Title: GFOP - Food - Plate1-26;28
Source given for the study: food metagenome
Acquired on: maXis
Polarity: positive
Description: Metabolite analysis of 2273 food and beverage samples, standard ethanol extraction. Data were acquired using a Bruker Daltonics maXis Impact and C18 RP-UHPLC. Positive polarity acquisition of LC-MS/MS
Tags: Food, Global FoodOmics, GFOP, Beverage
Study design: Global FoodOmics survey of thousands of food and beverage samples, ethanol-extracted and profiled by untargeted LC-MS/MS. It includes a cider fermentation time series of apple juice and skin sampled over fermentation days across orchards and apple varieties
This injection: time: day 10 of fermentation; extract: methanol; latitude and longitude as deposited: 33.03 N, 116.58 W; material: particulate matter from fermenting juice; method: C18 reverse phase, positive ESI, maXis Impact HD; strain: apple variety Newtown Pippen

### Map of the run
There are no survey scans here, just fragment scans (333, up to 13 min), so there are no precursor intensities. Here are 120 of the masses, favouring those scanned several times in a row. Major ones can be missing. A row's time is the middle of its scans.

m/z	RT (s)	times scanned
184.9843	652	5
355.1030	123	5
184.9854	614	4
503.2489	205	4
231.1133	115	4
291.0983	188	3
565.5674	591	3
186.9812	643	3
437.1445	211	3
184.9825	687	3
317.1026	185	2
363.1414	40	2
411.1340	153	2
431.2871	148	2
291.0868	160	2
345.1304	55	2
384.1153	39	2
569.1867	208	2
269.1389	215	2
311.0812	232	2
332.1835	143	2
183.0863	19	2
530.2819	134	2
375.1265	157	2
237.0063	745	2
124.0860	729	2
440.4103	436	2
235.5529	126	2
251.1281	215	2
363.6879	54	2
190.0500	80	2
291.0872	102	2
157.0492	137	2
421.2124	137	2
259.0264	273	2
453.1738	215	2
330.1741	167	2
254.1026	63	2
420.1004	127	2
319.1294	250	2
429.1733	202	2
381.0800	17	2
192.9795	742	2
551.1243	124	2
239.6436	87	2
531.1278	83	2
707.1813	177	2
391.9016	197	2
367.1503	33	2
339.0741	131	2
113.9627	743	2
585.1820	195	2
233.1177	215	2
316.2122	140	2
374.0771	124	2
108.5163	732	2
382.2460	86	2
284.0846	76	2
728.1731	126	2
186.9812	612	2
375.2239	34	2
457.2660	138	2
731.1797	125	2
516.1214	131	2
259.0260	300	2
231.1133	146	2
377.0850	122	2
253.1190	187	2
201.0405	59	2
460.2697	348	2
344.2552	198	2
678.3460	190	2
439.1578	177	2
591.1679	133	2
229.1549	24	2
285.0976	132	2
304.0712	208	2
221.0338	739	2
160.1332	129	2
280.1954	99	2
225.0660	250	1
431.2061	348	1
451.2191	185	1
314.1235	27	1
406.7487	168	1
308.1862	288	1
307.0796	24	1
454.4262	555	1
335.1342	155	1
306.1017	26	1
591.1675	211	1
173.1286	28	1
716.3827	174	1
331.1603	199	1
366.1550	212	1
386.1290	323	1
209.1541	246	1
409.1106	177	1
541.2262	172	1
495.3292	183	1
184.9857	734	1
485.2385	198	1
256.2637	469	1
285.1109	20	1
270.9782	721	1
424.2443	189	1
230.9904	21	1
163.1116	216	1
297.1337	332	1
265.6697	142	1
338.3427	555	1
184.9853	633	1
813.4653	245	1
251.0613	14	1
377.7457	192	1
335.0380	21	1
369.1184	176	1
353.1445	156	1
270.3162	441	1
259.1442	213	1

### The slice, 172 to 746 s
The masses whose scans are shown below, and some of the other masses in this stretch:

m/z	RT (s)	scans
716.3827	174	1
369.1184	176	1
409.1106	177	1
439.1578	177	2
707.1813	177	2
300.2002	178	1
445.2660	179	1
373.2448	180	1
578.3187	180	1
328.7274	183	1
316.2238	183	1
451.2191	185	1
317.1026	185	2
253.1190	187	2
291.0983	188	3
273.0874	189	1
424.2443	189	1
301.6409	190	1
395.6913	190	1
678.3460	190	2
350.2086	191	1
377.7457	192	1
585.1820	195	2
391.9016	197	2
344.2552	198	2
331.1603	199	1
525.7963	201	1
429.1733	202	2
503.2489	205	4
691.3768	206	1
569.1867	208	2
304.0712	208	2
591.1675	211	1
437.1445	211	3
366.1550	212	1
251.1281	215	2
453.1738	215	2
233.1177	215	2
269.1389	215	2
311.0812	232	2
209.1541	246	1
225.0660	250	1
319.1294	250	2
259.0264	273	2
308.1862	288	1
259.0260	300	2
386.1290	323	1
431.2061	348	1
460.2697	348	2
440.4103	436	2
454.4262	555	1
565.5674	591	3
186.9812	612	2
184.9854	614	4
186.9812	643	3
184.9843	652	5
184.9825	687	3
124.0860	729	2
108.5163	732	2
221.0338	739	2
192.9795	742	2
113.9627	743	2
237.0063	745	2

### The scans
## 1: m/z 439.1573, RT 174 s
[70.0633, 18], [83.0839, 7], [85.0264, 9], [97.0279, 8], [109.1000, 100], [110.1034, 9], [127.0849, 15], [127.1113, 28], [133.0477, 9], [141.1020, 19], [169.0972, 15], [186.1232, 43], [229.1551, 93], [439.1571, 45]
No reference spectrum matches. No confident formula. Fragments with one fitting formula: 141.1020 C7H13N2O+, 127.1113 C8H15O+, 97.0279 C5H5O2+.

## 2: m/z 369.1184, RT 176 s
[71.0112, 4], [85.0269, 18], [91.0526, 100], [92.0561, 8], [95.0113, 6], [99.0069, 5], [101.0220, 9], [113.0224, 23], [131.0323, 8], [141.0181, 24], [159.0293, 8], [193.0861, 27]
The ion is C17H21O9+. This scan alone may not settle the call. Much of the strong signal is not assigned to this ion.

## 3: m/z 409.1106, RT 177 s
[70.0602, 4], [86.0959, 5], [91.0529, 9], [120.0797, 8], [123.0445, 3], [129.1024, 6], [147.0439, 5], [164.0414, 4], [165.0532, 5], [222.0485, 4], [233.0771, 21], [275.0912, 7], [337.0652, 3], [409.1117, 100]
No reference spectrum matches. No confident formula. Mass differences fit C6H8O6 to 233.0771. Fragments with one fitting formula: 129.1024 C6H13N2O+, 120.0797 C8H10N+, 86.0959 C5H12N+. Often a marker: 120.0797 (phenylalanine immonium), 86.0959 (leucine or isoleucine immonium); isomers are possible.

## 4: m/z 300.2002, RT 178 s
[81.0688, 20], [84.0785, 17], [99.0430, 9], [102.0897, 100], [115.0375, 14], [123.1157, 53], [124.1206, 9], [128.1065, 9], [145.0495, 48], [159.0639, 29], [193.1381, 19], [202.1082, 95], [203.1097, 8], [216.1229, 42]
Probably not a sample metabolite as such: magnesium adduct ion, MgC12H31NO4Na+.

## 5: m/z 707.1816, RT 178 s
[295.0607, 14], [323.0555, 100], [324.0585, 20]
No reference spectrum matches. Formula candidates: C26H36N4O17P+, score 0.11.

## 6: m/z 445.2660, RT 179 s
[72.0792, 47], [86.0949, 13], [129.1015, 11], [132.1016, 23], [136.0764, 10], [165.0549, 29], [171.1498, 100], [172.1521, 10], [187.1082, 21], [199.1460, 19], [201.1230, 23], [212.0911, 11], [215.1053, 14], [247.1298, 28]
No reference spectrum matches. No confident formula. Fragments with one fitting formula: 132.1016 C6H14NO2+.

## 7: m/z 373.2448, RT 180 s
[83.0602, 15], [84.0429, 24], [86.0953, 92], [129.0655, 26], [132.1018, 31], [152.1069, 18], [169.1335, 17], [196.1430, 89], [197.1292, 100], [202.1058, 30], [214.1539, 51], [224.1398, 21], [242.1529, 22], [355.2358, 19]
The ion is C17H33N4O5+.
Annotated peaks:
  83.0602: C4H7N2+
  86.0953: C5H12N+
  129.0655: C5H9N2O2+
  132.1018: C6H14NO2+
  152.1069: C9H14NO+
  169.1335: C9H17N2O+
  196.1430: C10H18N3O+ (C7H15NO4 lost)
  202.1058: C9H16NO4+ (C8H17N3O lost)
  214.1539: C10H20N3O2+ (C7H13NO3 lost)
  224.1398: C13H20O3+•
  242.1529: C16H20NO+

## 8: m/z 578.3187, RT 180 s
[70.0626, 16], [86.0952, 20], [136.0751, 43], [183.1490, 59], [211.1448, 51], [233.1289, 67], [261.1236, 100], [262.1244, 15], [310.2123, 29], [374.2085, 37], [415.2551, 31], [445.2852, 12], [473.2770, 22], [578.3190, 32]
C28H44N5O8+; most likely C28H43N5O8 as [M+H]+. No structure assigned.

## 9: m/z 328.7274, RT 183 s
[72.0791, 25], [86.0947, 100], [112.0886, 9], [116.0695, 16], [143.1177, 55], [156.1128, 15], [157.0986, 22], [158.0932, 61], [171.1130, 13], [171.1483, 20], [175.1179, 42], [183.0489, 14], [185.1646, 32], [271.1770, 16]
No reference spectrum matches. No confident formula. Fragments with one fitting formula: 116.0695 C5H10NO2+.

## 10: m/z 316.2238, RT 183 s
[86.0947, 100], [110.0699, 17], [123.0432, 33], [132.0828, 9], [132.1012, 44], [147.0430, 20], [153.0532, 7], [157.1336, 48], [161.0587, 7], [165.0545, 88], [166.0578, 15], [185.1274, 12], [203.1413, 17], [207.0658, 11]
C15H30N3O4+; most likely C15H29N3O4 as [M+H]+. No structure assigned.
Annotated peaks:
  110.0699: C5H8N3+
  123.0432: C7H7O2+
  132.1012: C6H14NO2+ (C9H16N2O2 lost)
  147.0430: C9H7O2+
  153.0532: C8H9O3+
  157.1336: C8H17N2O+ (C7H13NO3 lost)
  161.0587: C10H9O2+
  165.0545: C9H9O3+
  185.1274: C9H17N2O2+ (C6H13NO2 lost)
  203.1413: C14H19O+

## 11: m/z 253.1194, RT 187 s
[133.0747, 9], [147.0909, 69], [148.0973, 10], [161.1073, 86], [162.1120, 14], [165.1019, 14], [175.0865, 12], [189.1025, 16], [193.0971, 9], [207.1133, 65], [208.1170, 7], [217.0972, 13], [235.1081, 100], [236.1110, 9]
The ion is C12H17N2O4+.

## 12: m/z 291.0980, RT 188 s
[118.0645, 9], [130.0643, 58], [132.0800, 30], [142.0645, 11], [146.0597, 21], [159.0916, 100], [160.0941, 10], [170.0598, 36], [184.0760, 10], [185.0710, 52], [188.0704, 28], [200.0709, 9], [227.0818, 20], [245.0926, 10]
Tentatively Malonyltryptophan, O=C(O)CC(=O)NC(Cc1c[nH]c2ccccc12)C(=O)O (C14H14N2O5, [M+H]+). Likely class: Carboxylic acids and derivatives.
Annotated peaks:
  118.0645: C8H8N+ (C6H7NO5 lost)
  130.0643: C9H8N+ (C5H7NO5 lost)
  132.0800: C9H10N+ (C5H5NO5 lost)
  142.0645: C10H8N+ (C4H7NO5 lost)
  146.0597: C9H8NO+ (C5H7NO4 lost)
  159.0916: C10H11N2+ (C4H4O5 lost)
  170.0598: C11H8NO+ (C3H7NO4 lost)
  185.0710: C11H9N2O+ (C3H6O4 lost)
  188.0704: C11H10NO2+ (C3H5NO3 lost)
Possible structures for C14H14N2O5 [M+H]+ (probability):
  0.67 Malonyltryptophan, O=C(O)CC(=O)NC(Cc1c[nH]c2ccccc12)C(=O)O
  0.33 none of these

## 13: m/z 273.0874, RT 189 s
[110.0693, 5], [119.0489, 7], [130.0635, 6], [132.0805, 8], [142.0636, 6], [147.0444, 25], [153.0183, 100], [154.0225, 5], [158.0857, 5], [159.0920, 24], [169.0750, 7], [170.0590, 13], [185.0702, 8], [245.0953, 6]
[M+H-H2O]+ of C14H14N2O5; a weak lead is Malonyltryptophan, O=C(O)CC(=O)NC(Cc1c[nH]c2ccccc12)C(=O)O or something close to it. Another ion of the same compound would help confirm this.
Annotated peaks:
  119.0489: C8H7O+ (C6H6N2O3 lost)
  132.0805: C9H10N+ (C5H3NO4 lost)
  142.0636: C10H8N+ (C4H5NO4 lost)
  147.0444: C9H7O2+ (C5H6N2O2 lost)
  153.0183: C7H5O4+ (C7H8N2 lost)
  159.0920: C10H11N2+ (C4H2O4 lost)
  169.0750: C11H9N2+ (C3H4O4 lost)
  170.0590: C11H8NO+ (C3H5NO3 lost)
  185.0702: C11H9N2O+ (C3H4O3 lost)

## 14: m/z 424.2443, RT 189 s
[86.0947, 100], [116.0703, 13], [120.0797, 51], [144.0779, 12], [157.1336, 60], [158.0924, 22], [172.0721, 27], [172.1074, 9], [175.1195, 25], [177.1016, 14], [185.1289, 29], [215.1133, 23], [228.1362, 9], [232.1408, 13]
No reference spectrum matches. No confident formula. Fragments with one fitting formula: 172.1074 C7H14N3O2+, 157.1336 C8H17N2O+, 120.0797 C8H10N+, 116.0703 C5H10NO2+. Often a marker: 120.0797 (phenylalanine immonium); isomers are possible.

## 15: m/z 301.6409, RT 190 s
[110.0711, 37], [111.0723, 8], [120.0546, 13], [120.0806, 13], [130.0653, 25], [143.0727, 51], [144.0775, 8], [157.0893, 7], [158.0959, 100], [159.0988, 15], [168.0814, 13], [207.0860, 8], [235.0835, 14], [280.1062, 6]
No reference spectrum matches. No confident formula.

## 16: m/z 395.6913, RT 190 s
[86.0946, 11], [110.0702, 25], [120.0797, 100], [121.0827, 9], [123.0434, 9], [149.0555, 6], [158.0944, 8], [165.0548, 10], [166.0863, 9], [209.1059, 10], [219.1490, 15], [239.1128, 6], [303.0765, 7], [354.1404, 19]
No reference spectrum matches. No confident formula. Fragments with one fitting formula: 166.0863 C9H12NO2+, 123.0434 C7H7O2+, 120.0797 C8H10N+, 110.0702 C5H8N3+. Often a marker: 120.0797 (phenylalanine immonium), 110.0702 (histidine immonium); isomers are possible.

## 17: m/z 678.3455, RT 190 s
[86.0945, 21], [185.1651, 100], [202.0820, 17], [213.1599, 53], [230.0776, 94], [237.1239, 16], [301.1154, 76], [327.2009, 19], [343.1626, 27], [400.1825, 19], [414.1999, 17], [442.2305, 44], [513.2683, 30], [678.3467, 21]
C31H48N7O10+; most likely C31H47N7O10 as [M+H]+. No structure assigned. Likely class: Carboxylic acids and derivatives.
Annotated peaks:
  213.1599: C11H21N2O2+
  230.0776: C9H8N7O+
  414.1999: C22H28N3O5+
  678.3467: C31H48N7O10+ (precursor)

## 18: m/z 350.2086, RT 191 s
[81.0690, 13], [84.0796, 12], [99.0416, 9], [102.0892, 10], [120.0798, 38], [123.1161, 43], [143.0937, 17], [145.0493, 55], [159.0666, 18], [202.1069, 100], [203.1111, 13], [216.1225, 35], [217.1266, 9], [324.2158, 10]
C18H28N3O4+; most likely C18H27N3O4 as [M+H]+. No structure assigned. This scan alone may not settle the call.
Annotated peaks:
  81.0690: C6H9+
  84.0796: C5H10N+
  120.0798: C8H10N+
  123.1161: C9H15+
  145.0493: C6H9O4+
  159.0666: C10H9NO+•
  202.1069: C9H16NO4+ (C9H12N2 lost)
  216.1225: C10H18NO4+ (C8H10N2 lost)

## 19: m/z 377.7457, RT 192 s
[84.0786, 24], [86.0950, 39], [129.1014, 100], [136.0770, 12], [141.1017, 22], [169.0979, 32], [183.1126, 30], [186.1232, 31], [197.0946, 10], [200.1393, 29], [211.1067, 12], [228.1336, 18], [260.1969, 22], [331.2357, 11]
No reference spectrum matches. No confident formula. Fragments with one fitting formula: 141.1017 C7H13N2O+.

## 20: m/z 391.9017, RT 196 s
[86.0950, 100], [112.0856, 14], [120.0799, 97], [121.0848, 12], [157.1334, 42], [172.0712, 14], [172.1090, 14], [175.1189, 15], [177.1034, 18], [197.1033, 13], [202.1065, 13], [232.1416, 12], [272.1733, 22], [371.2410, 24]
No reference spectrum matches. No confident formula. Fragments with one fitting formula: 157.1334 C8H17N2O+, 120.0799 C8H10N+. Often a marker: 120.0799 (phenylalanine immonium); isomers are possible.

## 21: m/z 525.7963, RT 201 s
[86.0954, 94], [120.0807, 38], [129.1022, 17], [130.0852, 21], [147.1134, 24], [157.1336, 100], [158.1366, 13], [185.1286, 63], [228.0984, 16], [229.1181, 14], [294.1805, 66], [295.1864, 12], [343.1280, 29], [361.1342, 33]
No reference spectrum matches. No confident formula. Fragments with one fitting formula: 157.1336 C8H17N2O+, 129.1022 C6H13N2O+, 120.0807 C8H10N+, 86.0954 C5H12N+. Often a marker: 120.0807 (phenylalanine immonium), 86.0954 (leucine or isoleucine immonium); isomers are possible.

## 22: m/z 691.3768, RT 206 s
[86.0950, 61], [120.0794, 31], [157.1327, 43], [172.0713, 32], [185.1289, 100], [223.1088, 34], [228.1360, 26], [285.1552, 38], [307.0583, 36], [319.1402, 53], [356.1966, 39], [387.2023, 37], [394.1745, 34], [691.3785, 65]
C32H51N8O9+; most likely C32H50N8O9 as [M+H]+. No structure assigned. Likely class: Polypeptides.
Annotated peaks:
  120.0794: C8H10N+
  157.1327: C8H17N2O+
  172.0713: C6H10N3O3+
  223.1088: C14H13N3+•
  228.1360: C13H16N4+•
  307.0583: C18H11O5+
  394.1745: C22H24N3O4+
  691.3785: C32H51N8O9+ (precursor)

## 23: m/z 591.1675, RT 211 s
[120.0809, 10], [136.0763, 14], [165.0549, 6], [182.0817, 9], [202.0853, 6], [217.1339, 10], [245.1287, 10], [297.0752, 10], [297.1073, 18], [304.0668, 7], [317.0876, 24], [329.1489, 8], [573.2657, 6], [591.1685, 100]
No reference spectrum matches. No confident formula. Fragments with one fitting formula: 120.0809 C8H10N+. Often a marker: 120.0809 (phenylalanine immonium); isomers are possible.

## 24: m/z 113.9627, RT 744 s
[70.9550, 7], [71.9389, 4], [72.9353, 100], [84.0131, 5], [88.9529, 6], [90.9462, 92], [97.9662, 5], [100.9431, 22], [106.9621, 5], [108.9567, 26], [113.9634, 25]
Reads as inorganic or metal-containing ion.

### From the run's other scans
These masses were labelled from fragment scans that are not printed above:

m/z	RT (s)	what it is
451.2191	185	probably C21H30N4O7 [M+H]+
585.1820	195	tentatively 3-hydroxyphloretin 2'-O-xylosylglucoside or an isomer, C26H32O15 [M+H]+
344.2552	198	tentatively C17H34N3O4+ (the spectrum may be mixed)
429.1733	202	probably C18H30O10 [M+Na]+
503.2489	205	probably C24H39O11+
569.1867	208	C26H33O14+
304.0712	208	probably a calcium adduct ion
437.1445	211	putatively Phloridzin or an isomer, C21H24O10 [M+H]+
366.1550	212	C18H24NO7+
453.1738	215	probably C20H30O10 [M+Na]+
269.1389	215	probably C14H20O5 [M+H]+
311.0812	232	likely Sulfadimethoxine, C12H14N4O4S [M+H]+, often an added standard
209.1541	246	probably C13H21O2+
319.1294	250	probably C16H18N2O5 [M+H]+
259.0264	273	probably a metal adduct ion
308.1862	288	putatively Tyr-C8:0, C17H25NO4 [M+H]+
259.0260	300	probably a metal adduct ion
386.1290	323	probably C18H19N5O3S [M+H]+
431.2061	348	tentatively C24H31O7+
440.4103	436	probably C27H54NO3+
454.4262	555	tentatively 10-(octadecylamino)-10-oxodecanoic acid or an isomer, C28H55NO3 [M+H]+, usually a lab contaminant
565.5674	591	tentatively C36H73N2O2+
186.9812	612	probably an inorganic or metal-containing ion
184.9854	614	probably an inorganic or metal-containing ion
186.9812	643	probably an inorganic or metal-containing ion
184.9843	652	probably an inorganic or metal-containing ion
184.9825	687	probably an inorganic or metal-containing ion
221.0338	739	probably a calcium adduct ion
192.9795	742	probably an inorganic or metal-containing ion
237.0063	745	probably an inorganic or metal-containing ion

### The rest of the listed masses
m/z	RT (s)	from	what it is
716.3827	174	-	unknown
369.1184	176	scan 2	probably C17H21O9+ (the spectrum may be mixed)
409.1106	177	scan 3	unknown
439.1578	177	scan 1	unknown
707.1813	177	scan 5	unknown
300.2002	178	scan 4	probably a magnesium adduct ion
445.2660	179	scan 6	unknown
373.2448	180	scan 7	C17H33N4O5+
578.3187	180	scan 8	probably C28H43N5O8 [M+H]+
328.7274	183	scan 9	unknown
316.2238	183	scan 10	probably C15H29N3O4 [M+H]+
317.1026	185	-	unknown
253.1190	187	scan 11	probably C12H17N2O4+
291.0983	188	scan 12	tentatively Malonyltryptophan, C14H14N2O5 [M+H]+
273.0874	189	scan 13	tentatively Malonyltryptophan or an isomer, C14H14N2O5 [M+H-H2O]+
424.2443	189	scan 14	unknown
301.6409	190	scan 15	unknown
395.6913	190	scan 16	unknown
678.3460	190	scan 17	probably C31H47N7O10 [M+H]+
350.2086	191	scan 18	probably C18H27N3O4 [M+H]+
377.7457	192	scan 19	unknown
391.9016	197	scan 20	unknown
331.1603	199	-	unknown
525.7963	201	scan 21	unknown
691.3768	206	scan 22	probably C32H50N8O9 [M+H]+
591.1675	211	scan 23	unknown
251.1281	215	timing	probably [M+H-H2O]+ of the molecule that gives 269.1389 (C14H20O5)
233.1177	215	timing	probably [M+H-2H2O]+ of the molecule that gives 269.1389 (C14H20O5)
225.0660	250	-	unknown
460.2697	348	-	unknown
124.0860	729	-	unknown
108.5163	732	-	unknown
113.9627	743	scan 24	probably an inorganic or metal-containing ion

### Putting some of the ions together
- At 215 s, 3 masses probably come from one molecule, C14H20O5: 269.1389 [M+H]+, 251.1281 [M+H-H2O]+ and 233.1177 [M+H-2H2O]+.